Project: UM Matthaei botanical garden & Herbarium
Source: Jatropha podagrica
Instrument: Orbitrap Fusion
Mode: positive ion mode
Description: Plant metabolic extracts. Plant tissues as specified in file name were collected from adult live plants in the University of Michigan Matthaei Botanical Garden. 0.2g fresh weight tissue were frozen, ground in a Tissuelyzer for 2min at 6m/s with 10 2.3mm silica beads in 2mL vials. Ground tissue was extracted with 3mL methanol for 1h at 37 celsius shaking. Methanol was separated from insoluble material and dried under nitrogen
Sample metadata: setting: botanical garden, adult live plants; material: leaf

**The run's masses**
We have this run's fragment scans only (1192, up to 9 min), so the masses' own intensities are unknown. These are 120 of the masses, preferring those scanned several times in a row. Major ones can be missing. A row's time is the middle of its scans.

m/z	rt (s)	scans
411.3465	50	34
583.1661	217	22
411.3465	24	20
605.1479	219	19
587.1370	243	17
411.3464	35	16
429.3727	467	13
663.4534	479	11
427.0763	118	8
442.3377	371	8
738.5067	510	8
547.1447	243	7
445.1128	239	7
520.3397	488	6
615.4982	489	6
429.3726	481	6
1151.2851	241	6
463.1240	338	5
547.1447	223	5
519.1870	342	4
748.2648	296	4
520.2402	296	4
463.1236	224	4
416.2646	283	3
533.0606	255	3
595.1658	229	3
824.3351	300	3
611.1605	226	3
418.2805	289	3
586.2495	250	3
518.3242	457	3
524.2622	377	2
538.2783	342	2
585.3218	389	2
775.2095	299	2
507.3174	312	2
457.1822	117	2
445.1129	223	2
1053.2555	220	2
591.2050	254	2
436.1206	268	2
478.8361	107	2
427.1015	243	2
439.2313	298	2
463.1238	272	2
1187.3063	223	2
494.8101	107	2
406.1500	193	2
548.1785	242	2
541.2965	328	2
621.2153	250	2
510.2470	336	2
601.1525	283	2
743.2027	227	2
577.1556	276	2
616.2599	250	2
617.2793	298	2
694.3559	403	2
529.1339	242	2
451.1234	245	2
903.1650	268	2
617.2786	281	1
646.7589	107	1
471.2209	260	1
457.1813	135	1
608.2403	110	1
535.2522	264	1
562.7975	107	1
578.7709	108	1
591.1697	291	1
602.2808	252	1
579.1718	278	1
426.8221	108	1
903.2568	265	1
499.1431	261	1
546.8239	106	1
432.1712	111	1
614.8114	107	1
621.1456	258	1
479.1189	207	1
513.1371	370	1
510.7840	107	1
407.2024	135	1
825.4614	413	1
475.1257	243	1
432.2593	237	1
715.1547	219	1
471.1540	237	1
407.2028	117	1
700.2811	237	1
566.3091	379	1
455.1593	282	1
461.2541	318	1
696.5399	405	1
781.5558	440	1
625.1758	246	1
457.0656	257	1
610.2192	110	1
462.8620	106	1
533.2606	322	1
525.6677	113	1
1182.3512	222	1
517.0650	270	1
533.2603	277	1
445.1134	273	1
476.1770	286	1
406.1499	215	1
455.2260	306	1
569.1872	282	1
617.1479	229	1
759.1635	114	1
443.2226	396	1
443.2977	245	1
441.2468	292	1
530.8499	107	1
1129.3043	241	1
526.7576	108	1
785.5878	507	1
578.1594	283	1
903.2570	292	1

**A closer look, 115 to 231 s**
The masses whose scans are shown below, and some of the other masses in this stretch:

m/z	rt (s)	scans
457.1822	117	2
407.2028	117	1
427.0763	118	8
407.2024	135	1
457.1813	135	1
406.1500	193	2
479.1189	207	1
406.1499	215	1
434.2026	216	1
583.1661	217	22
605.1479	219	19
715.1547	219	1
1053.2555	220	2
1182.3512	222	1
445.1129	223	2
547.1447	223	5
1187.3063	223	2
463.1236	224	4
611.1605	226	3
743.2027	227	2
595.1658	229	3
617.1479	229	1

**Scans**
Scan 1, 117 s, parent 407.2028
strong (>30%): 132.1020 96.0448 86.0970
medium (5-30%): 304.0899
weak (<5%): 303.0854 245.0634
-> Tentative formulas, best first: C17H31N2O9+ 0.69. If C17H31N2O9+: assigned product ions: 132.1020 C6H14NO2+, 96.0448 C5H6NO+, 86.0970 C5H12N+. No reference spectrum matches.

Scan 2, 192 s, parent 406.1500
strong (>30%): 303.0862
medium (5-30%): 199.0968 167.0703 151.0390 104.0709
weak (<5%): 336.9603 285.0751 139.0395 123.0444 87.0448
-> Likely formula C20H23NO8 ([M+H]+, ion C20H24NO8+). Class: Flavonoids.
Structure candidates for C20H23NO8 [M+H]+, most likely first: O=C(O)CCCNCc1c(O)cc(O)c2c1OC(c1ccc(O)c(O)c1)C(O)C2 (in silico) 20%; not listed 80%
Fragment ions: 104.0709: C4H10NO2+; 123.0444: C7H7O2+; 151.0390: C8H7O3+; 167.0703: C9H11O3+; 199.0968: C10H15O4+; 303.0862: C16H15O6+

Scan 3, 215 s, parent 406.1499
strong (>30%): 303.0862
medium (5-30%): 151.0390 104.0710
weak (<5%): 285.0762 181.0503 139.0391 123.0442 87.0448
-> The ion is C20H24NO8+.
Fragment ions: 104.0710: C4H10NO2+; 151.0390: C8H7O3+; 303.0862: C16H15O6+

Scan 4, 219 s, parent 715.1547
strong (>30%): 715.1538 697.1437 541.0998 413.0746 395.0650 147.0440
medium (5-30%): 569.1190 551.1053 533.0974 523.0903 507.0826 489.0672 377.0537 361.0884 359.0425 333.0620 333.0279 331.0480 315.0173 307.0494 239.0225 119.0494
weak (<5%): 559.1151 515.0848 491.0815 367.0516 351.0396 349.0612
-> Precursor ion composition C25H30F3N4O17+; no structure assigned.
Fragment ions: 119.0494: C8H7O+; 147.0440: C9H7O2+; 239.0225: C5H5F2N4O5+; 697.1437: C25H28F3N4O16+ loss of H2O; 715.1538: C25H30F3N4O17+ (precursor)

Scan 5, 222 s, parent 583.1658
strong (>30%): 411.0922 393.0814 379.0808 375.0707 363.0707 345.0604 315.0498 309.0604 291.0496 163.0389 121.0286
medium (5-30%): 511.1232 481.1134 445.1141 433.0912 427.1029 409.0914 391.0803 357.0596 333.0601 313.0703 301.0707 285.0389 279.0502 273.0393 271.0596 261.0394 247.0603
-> Likely formula C26H30O15 ([M+H]+, ion C26H31O15+).
Structure candidates for C26H30O15 [M+H]+, most likely first: O=C(CC(=O)c1c(O)c(C2OCC(O)C(O)C2O)c(O)c(C2OC(CO)C(O)C(O)C2O)c1O)c1ccc(O)cc1 13%; not listed 87%
Fragment ions: 121.0286: C7H5O2+; 163.0389: C9H7O3+; 247.0603: C13H11O5+; 261.0394: C13H9O6+; 271.0596: C15H11O5+; 273.0393: C14H9O6+; 279.0502: C13H11O7+; 285.0389: C15H9O6+; 291.0496: C14H11O7+; 301.0707: C16H13O6+; 309.0604: C14H13O8+; 313.0703: C17H13O6+; 315.0498: C16H11O7+; 333.0601: C16H13O8+; 345.0604: C17H13O8+; 363.0707: C17H15O9+; 375.0707: C18H15O9+; 393.0814: C18H17O10+; 411.0922: C18H19O11+; 433.0912: C24H17O8+; 445.1141: C22H21O10+; 481.1134: C25H21O10+; 511.1232: C26H23O11+

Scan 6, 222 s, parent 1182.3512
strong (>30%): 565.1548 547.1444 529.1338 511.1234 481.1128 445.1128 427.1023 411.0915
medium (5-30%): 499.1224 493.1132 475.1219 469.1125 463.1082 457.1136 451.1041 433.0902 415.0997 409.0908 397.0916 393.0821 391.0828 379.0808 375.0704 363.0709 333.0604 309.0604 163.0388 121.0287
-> Likely formula C26H30O15 ([2M+NH4]+, ion C52H64NO30+). This ion alone may not settle the call.
Fragment ions: 121.0287: C7H5O2+; 163.0388: C9H7O3+; 309.0604: C14H13O8+; 333.0604: C16H13O8+; 363.0709: C17H15O9+; 375.0704: C18H15O9+; 379.0808: C21H15O7+; 391.0828: C22H15O7+; 393.0821: C18H17O10+; 397.0916: C21H17O8+; 411.0915: C18H19O11+; 427.1023: C22H19O9+; 445.1128: C22H21O10+; 451.1041: C24H19O9+; 457.1136: C23H21O10+; 463.1082: C18H23O14+; 469.1125: C24H21O10+; 475.1219: C33H17NO3+•; 481.1128: C25H21O10+; 493.1132: C26H21O10+; 499.1224: C25H23O11+; 511.1234: C26H23O11+

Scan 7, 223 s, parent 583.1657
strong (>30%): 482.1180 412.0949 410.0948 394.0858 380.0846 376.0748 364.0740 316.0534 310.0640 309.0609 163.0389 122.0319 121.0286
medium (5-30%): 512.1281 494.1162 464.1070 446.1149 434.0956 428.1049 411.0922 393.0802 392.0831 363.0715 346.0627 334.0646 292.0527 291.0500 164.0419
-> The ion is C26H31O15+. This scan alone may not settle the call.

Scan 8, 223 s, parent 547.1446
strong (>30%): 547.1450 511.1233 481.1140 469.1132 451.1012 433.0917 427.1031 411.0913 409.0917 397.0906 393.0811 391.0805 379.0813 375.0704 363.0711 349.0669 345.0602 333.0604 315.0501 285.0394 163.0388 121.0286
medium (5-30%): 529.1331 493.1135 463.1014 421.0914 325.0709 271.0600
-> Comes out with scan 6, and together they fit one molecule, C26H30O15, as [2M+NH4]+ there and [M+H-2H2O]+ here. Going by this scan only: [M+H-H2O]+ of C26H28O14; a weak lead is Schaftoside, O=c1cc(-c2ccc(O)cc2)oc2c(C3OCC(O)C(O)C3O)c(O)c(C3OC(CO)C(O)C(O)C3O)c(O)c12 or something close to it.
Structure candidates for C26H28O14 [M+H-H2O]+, most likely first: Schaftoside, O=c1cc(-c2ccc(O)cc2)oc2c(C3OCC(O)C(O)C3O)c(O)c(C3OC(CO)C(O)C(O)C3O)c(O)c12 13%; Isoschaftoside, O=c1cc(-c2ccc(O)cc2)oc2c(C3OC(CO)C(O)C(O)C3O)c(O)c(C3OCC(O)C(O)C3O)c(O)c12 7%; not listed 80%
Fragment ions: 121.0286: C7H5O2+; 163.0388: C9H7O3+; 271.0600: C15H11O5+; 285.0394: C15H9O6+; 315.0501: C16H11O7+; 325.0709: C18H13O6+; 333.0604: C16H13O8+; 345.0602: C17H13O8+; 363.0711: C17H15O9+; 375.0704: C18H15O9+; 379.0813: C21H15O7+; 393.0811: C18H17O10+; 409.0917: C22H17O8+; 411.0913: C18H19O11+; 421.0914: C23H17O8+; 427.1031: C22H19O9+; 433.0917: C24H17O8+; 463.1014: C25H19O9+; 469.1132: C24H21O10+ loss of C2H6O3; 481.1140: C25H21O10+; 493.1135: C26H21O10+ loss of 3 H2O; 511.1233: C26H23O11+ loss of 2 H2O; 529.1331: C26H25O12+ loss of H2O; 547.1450: C26H27O13+ (precursor)

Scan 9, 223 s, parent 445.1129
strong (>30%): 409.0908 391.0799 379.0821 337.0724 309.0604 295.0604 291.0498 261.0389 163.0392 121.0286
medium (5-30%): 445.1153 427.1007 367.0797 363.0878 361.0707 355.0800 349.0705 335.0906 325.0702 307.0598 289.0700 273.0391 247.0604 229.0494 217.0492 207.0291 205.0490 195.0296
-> The ion is C22H21O10+.
Fragment ions: 121.0286: C7H5O2+; 163.0392: C9H7O3+; 195.0296: C9H7O5+; 205.0490: C11H9O4+; 207.0291: C10H7O5+; 217.0492: C12H9O4+; 229.0494: C13H9O4+; 247.0604: C13H11O5+; 261.0389: C13H9O6+; 273.0391: C14H9O6+; 289.0700: C15H13O6+; 291.0498: C14H11O7+; 295.0604: C17H11O5+; 307.0598: C18H11O5+; 309.0604: C14H13O8+; 325.0702: C18H13O6+; 349.0705: C20H13O6+; 361.0707: C21H13O6+; 363.0878: C21H15O6+; 379.0821: C21H15O7+; 445.1153: C22H21O10+ (precursor)

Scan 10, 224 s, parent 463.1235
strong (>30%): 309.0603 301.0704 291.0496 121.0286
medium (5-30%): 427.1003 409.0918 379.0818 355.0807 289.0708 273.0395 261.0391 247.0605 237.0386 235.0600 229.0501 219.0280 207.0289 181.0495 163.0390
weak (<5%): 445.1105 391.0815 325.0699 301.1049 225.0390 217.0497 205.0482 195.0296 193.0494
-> The ion is C22H23O11+.
Fragment ions: 121.0286: C7H5O2+; 163.0390: C9H7O3+; 181.0495: C9H9O4+; 193.0494: C10H9O4+; 195.0296: C9H7O5+; 207.0289: C10H7O5+; 217.0497: C12H9O4+; 229.0501: C13H9O4+; 235.0600: C12H11O5+; 247.0605: C13H11O5+; 261.0391: C13H9O6+; 273.0395: C14H9O6+; 289.0708: C15H13O6+; 291.0496: C14H11O7+; 301.0704: C16H13O6+; 309.0603: C14H13O8+; 325.0699: C18H13O6+; 355.0807: C19H15O7+; 379.0818: C21H15O7+; 409.0918: C22H17O8+ loss of 3 H2O

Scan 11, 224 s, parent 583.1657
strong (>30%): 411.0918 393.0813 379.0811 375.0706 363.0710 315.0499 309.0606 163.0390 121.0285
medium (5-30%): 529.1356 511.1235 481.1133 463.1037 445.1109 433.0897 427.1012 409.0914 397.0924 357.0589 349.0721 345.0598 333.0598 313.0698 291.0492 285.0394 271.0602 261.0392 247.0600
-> Likely formula C26H30O15 ([M+H]+, ion C26H31O15+).
Structure candidates for C26H30O15 [M+H]+, most likely first: O=C(CC(=O)c1c(O)c(C2OCC(O)C(O)C2O)c(O)c(C2OC(CO)C(O)C(O)C2O)c1O)c1ccc(O)cc1 13%; not listed 87%
Fragment ions: 121.0285: C7H5O2+; 163.0390: C9H7O3+; 247.0600: C13H11O5+; 261.0392: C13H9O6+; 271.0602: C15H11O5+; 285.0394: C15H9O6+; 309.0606: C14H13O8+; 315.0499: C16H11O7+; 333.0598: C16H13O8+; 345.0598: C17H13O8+; 363.0710: C17H15O9+; 375.0706: C18H15O9+; 393.0813: C18H17O10+; 411.0918: C18H19O11+; 463.1037: C25H19O9+; 481.1133: C25H21O10+; 511.1235: C26H23O11+; 529.1356: C26H25O12+ loss of 3 H2O

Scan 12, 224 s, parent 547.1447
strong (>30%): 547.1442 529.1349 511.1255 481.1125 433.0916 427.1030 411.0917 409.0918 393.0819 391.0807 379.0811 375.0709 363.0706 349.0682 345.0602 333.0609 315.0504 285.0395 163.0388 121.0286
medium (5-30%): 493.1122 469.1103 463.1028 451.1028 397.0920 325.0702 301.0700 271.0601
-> Appears at about the same time as scan 6, and together they fit one molecule, C26H30O15, as [2M+NH4]+ there and [M+H-2H2O]+ here. That would make the ion C26H27O13+.
Fragment ions: 121.0286: C7H5O2+; 163.0388: C9H7O3+; 271.0601: C15H11O5+; 285.0395: C15H9O6+; 301.0700: C16H13O6+; 315.0504: C16H11O7+; 325.0702: C18H13O6+; 333.0609: C16H13O8+; 345.0602: C17H13O8+; 363.0706: C17H15O9+; 375.0709: C18H15O9+; 379.0811: C21H15O7+; 393.0819: C18H17O10+; 397.0920: C21H17O8+; 409.0918: C22H17O8+; 411.0917: C18H19O11+; 427.1030: C22H19O9+; 433.0916: C24H17O8+; 451.1028: C24H19O9+; 463.1028: C25H19O9+; 481.1125: C25H21O10+; 493.1122: C26H21O10+ loss of 3 H2O; 511.1255: C26H23O11+ loss of 2 H2O; 529.1349: C26H25O12+ loss of H2O; 547.1442: C26H27O13+ (precursor)

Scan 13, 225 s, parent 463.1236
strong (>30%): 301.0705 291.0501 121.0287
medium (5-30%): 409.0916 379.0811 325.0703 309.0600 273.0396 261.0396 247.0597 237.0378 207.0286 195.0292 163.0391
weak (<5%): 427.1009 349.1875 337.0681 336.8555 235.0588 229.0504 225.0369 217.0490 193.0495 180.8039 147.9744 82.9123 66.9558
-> The ion is C22H23O11+.
Fragment ions: 121.0287: C7H5O2+; 163.0391: C9H7O3+; 195.0292: C9H7O5+; 207.0286: C10H7O5+; 217.0490: C12H9O4+; 229.0504: C13H9O4+; 247.0597: C13H11O5+; 261.0396: C13H9O6+; 273.0396: C14H9O6+; 291.0501: C14H11O7+; 301.0705: C16H13O6+; 309.0600: C14H13O8+; 325.0703: C18H13O6+; 379.0811: C21H15O7+; 409.0916: C22H17O8+ loss of 3 H2O

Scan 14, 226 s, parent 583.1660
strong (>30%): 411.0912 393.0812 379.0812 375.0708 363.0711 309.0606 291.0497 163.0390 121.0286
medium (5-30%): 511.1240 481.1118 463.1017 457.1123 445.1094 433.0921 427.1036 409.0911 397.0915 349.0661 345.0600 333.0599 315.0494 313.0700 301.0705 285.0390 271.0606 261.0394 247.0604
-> Likely formula C26H30O15 ([M+H]+, ion C26H31O15+).
Structure candidates for C26H30O15 [M+H]+, most likely first: O=C(CC(=O)c1c(O)c(C2OCC(O)C(O)C2O)c(O)c(C2OC(CO)C(O)C(O)C2O)c1O)c1ccc(O)cc1 13%; not listed 87%
Fragment ions: 121.0286: C7H5O2+; 163.0390: C9H7O3+; 247.0604: C13H11O5+; 261.0394: C13H9O6+; 271.0606: C15H11O5+; 285.0390: C15H9O6+; 291.0497: C14H11O7+; 301.0705: C16H13O6+; 309.0606: C14H13O8+; 313.0700: C17H13O6+; 315.0494: C16H11O7+; 333.0599: C16H13O8+; 345.0600: C17H13O8+; 363.0711: C17H15O9+; 375.0708: C18H15O9+; 393.0812: C18H17O10+; 433.0921: C24H17O8+; 457.1123: C23H21O10+; 463.1017: C25H19O9+; 511.1240: C26H23O11+

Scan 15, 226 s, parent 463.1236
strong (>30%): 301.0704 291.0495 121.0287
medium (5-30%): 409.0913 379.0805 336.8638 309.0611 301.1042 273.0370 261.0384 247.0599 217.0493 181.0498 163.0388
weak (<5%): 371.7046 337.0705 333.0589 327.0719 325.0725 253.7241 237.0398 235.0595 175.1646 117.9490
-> The ion is C22H23O11+.
Fragment ions: 121.0287: C7H5O2+; 163.0388: C9H7O3+; 181.0498: C9H9O4+; 217.0493: C12H9O4+; 247.0599: C13H11O5+; 291.0495: C14H11O7+; 301.0704: C16H13O6+; 309.0611: C14H13O8+; 379.0805: C21H15O7+; 409.0913: C22H17O8+ loss of 3 H2O

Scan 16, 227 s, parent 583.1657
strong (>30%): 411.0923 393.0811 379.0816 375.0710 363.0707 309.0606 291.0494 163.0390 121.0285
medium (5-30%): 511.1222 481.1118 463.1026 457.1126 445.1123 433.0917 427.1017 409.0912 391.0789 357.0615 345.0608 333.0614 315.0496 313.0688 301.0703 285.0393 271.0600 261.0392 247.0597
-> Likely formula C26H30O15 ([M+H]+, ion C26H31O15+).
Structure candidates for C26H30O15 [M+H]+, most likely first: O=C(CC(=O)c1c(O)c(C2OCC(O)C(O)C2O)c(O)c(C2OC(CO)C(O)C(O)C2O)c1O)c1ccc(O)cc1 13%; not listed 87%
Fragment ions: 121.0285: C7H5O2+; 163.0390: C9H7O3+; 247.0597: C13H11O5+; 261.0392: C13H9O6+; 271.0600: C15H11O5+; 285.0393: C15H9O6+; 291.0494: C14H11O7+; 301.0703: C16H13O6+; 309.0606: C14H13O8+; 315.0496: C16H11O7+; 333.0614: C16H13O8+; 345.0608: C17H13O8+; 357.0615: C18H13O8+; 363.0707: C17H15O9+; 375.0710: C18H15O9+; 393.0811: C18H17O10+; 411.0923: C18H19O11+; 433.0917: C24H17O8+; 445.1123: C22H21O10+; 457.1126: C23H21O10+; 463.1026: C25H19O9+

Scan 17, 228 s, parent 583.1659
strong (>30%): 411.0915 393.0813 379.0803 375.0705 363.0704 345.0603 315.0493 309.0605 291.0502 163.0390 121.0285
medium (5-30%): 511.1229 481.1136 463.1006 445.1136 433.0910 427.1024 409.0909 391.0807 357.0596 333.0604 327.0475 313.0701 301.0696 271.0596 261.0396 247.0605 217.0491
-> Likely formula C26H30O15 ([M+H]+, ion C26H31O15+).
Structure candidates for C26H30O15 [M+H]+, most likely first: O=C(CC(=O)c1c(O)c(C2OCC(O)C(O)C2O)c(O)c(C2OC(CO)C(O)C(O)C2O)c1O)c1ccc(O)cc1 13%; not listed 87%
Fragment ions: 121.0285: C7H5O2+; 163.0390: C9H7O3+; 217.0491: C12H9O4+; 247.0605: C13H11O5+; 261.0396: C13H9O6+; 271.0596: C15H11O5+; 291.0502: C14H11O7+; 309.0605: C14H13O8+; 313.0701: C17H13O6+; 315.0493: C16H11O7+; 333.0604: C16H13O8+; 345.0603: C17H13O8+; 363.0704: C17H15O9+; 375.0705: C18H15O9+; 393.0813: C18H17O10+; 411.0915: C18H19O11+; 433.0910: C24H17O8+; 445.1136: C22H21O10+; 481.1136: C25H21O10+; 511.1229: C26H23O11+

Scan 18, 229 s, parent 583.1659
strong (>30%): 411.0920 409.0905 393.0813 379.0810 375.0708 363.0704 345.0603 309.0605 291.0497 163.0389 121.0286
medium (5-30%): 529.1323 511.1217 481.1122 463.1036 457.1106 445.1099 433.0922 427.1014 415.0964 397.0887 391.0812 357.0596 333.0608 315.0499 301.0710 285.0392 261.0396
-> Likely formula C26H30O15 ([M+H]+, ion C26H31O15+).
Structure candidates for C26H30O15 [M+H]+, most likely first: O=C(CC(=O)c1c(O)c(C2OCC(O)C(O)C2O)c(O)c(C2OC(CO)C(O)C(O)C2O)c1O)c1ccc(O)cc1 13%; not listed 87%
Fragment ions: 121.0286: C7H5O2+; 163.0389: C9H7O3+; 261.0396: C13H9O6+; 285.0392: C15H9O6+; 291.0497: C14H11O7+; 301.0710: C16H13O6+; 309.0605: C14H13O8+; 315.0499: C16H11O7+; 333.0608: C16H13O8+; 345.0603: C17H13O8+; 363.0704: C17H15O9+; 375.0708: C18H15O9+; 393.0813: C18H17O10+; 411.0920: C18H19O11+; 433.0922: C24H17O8+; 463.1036: C25H19O9+; 481.1122: C25H21O10+

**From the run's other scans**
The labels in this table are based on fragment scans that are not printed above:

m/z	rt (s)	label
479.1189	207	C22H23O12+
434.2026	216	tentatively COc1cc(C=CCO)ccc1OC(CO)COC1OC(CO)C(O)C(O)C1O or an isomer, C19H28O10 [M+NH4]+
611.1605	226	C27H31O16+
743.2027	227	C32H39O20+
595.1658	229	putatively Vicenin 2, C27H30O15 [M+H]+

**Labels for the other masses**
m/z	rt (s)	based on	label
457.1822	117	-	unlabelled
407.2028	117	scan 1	unlabelled
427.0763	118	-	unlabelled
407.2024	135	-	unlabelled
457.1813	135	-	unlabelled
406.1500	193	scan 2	probably C20H23NO8 [M+H]+
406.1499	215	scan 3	C20H24NO8+
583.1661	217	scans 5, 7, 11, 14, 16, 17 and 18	probably C26H30O15 [M+H]+
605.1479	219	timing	probably [M+Na]+ of the molecule that gives 583.1661 (C26H30O15)
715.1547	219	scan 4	C25H30F3N4O17+
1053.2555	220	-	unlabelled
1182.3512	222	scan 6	probably C26H30O15 [2M+NH4]+
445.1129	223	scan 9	C22H21O10+
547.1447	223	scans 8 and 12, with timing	tentatively Schaftoside or an isomer, C26H28O14 [M+H-H2O]+, though it may just be [M+H-2H2O]+ of the molecule that gives 1182.3512 (C26H30O15)
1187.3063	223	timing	probably [2M+Na]+ of the molecule that gives 1182.3512 (C26H30O15)
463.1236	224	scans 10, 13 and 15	C22H23O11+
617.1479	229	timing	probably [M+Na]+ of the molecule that gives 595.1658 (putatively Vicenin 2)

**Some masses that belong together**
- At 217 s, 2 masses probably come from one molecule, C26H30O15: 583.1661 [M+H]+ and 605.1479 [M+Na]+.
- At 222 s, 2 masses probably come from one molecule, C26H30O15: 1182.3512 [2M+NH4]+ and 1187.3063 [2M+Na]+.
- At 229 s, 2 masses probably come from one molecule, putatively Vicenin 2 (C27H30O15): 595.1658 [M+H]+ and 617.1479 [M+Na]+.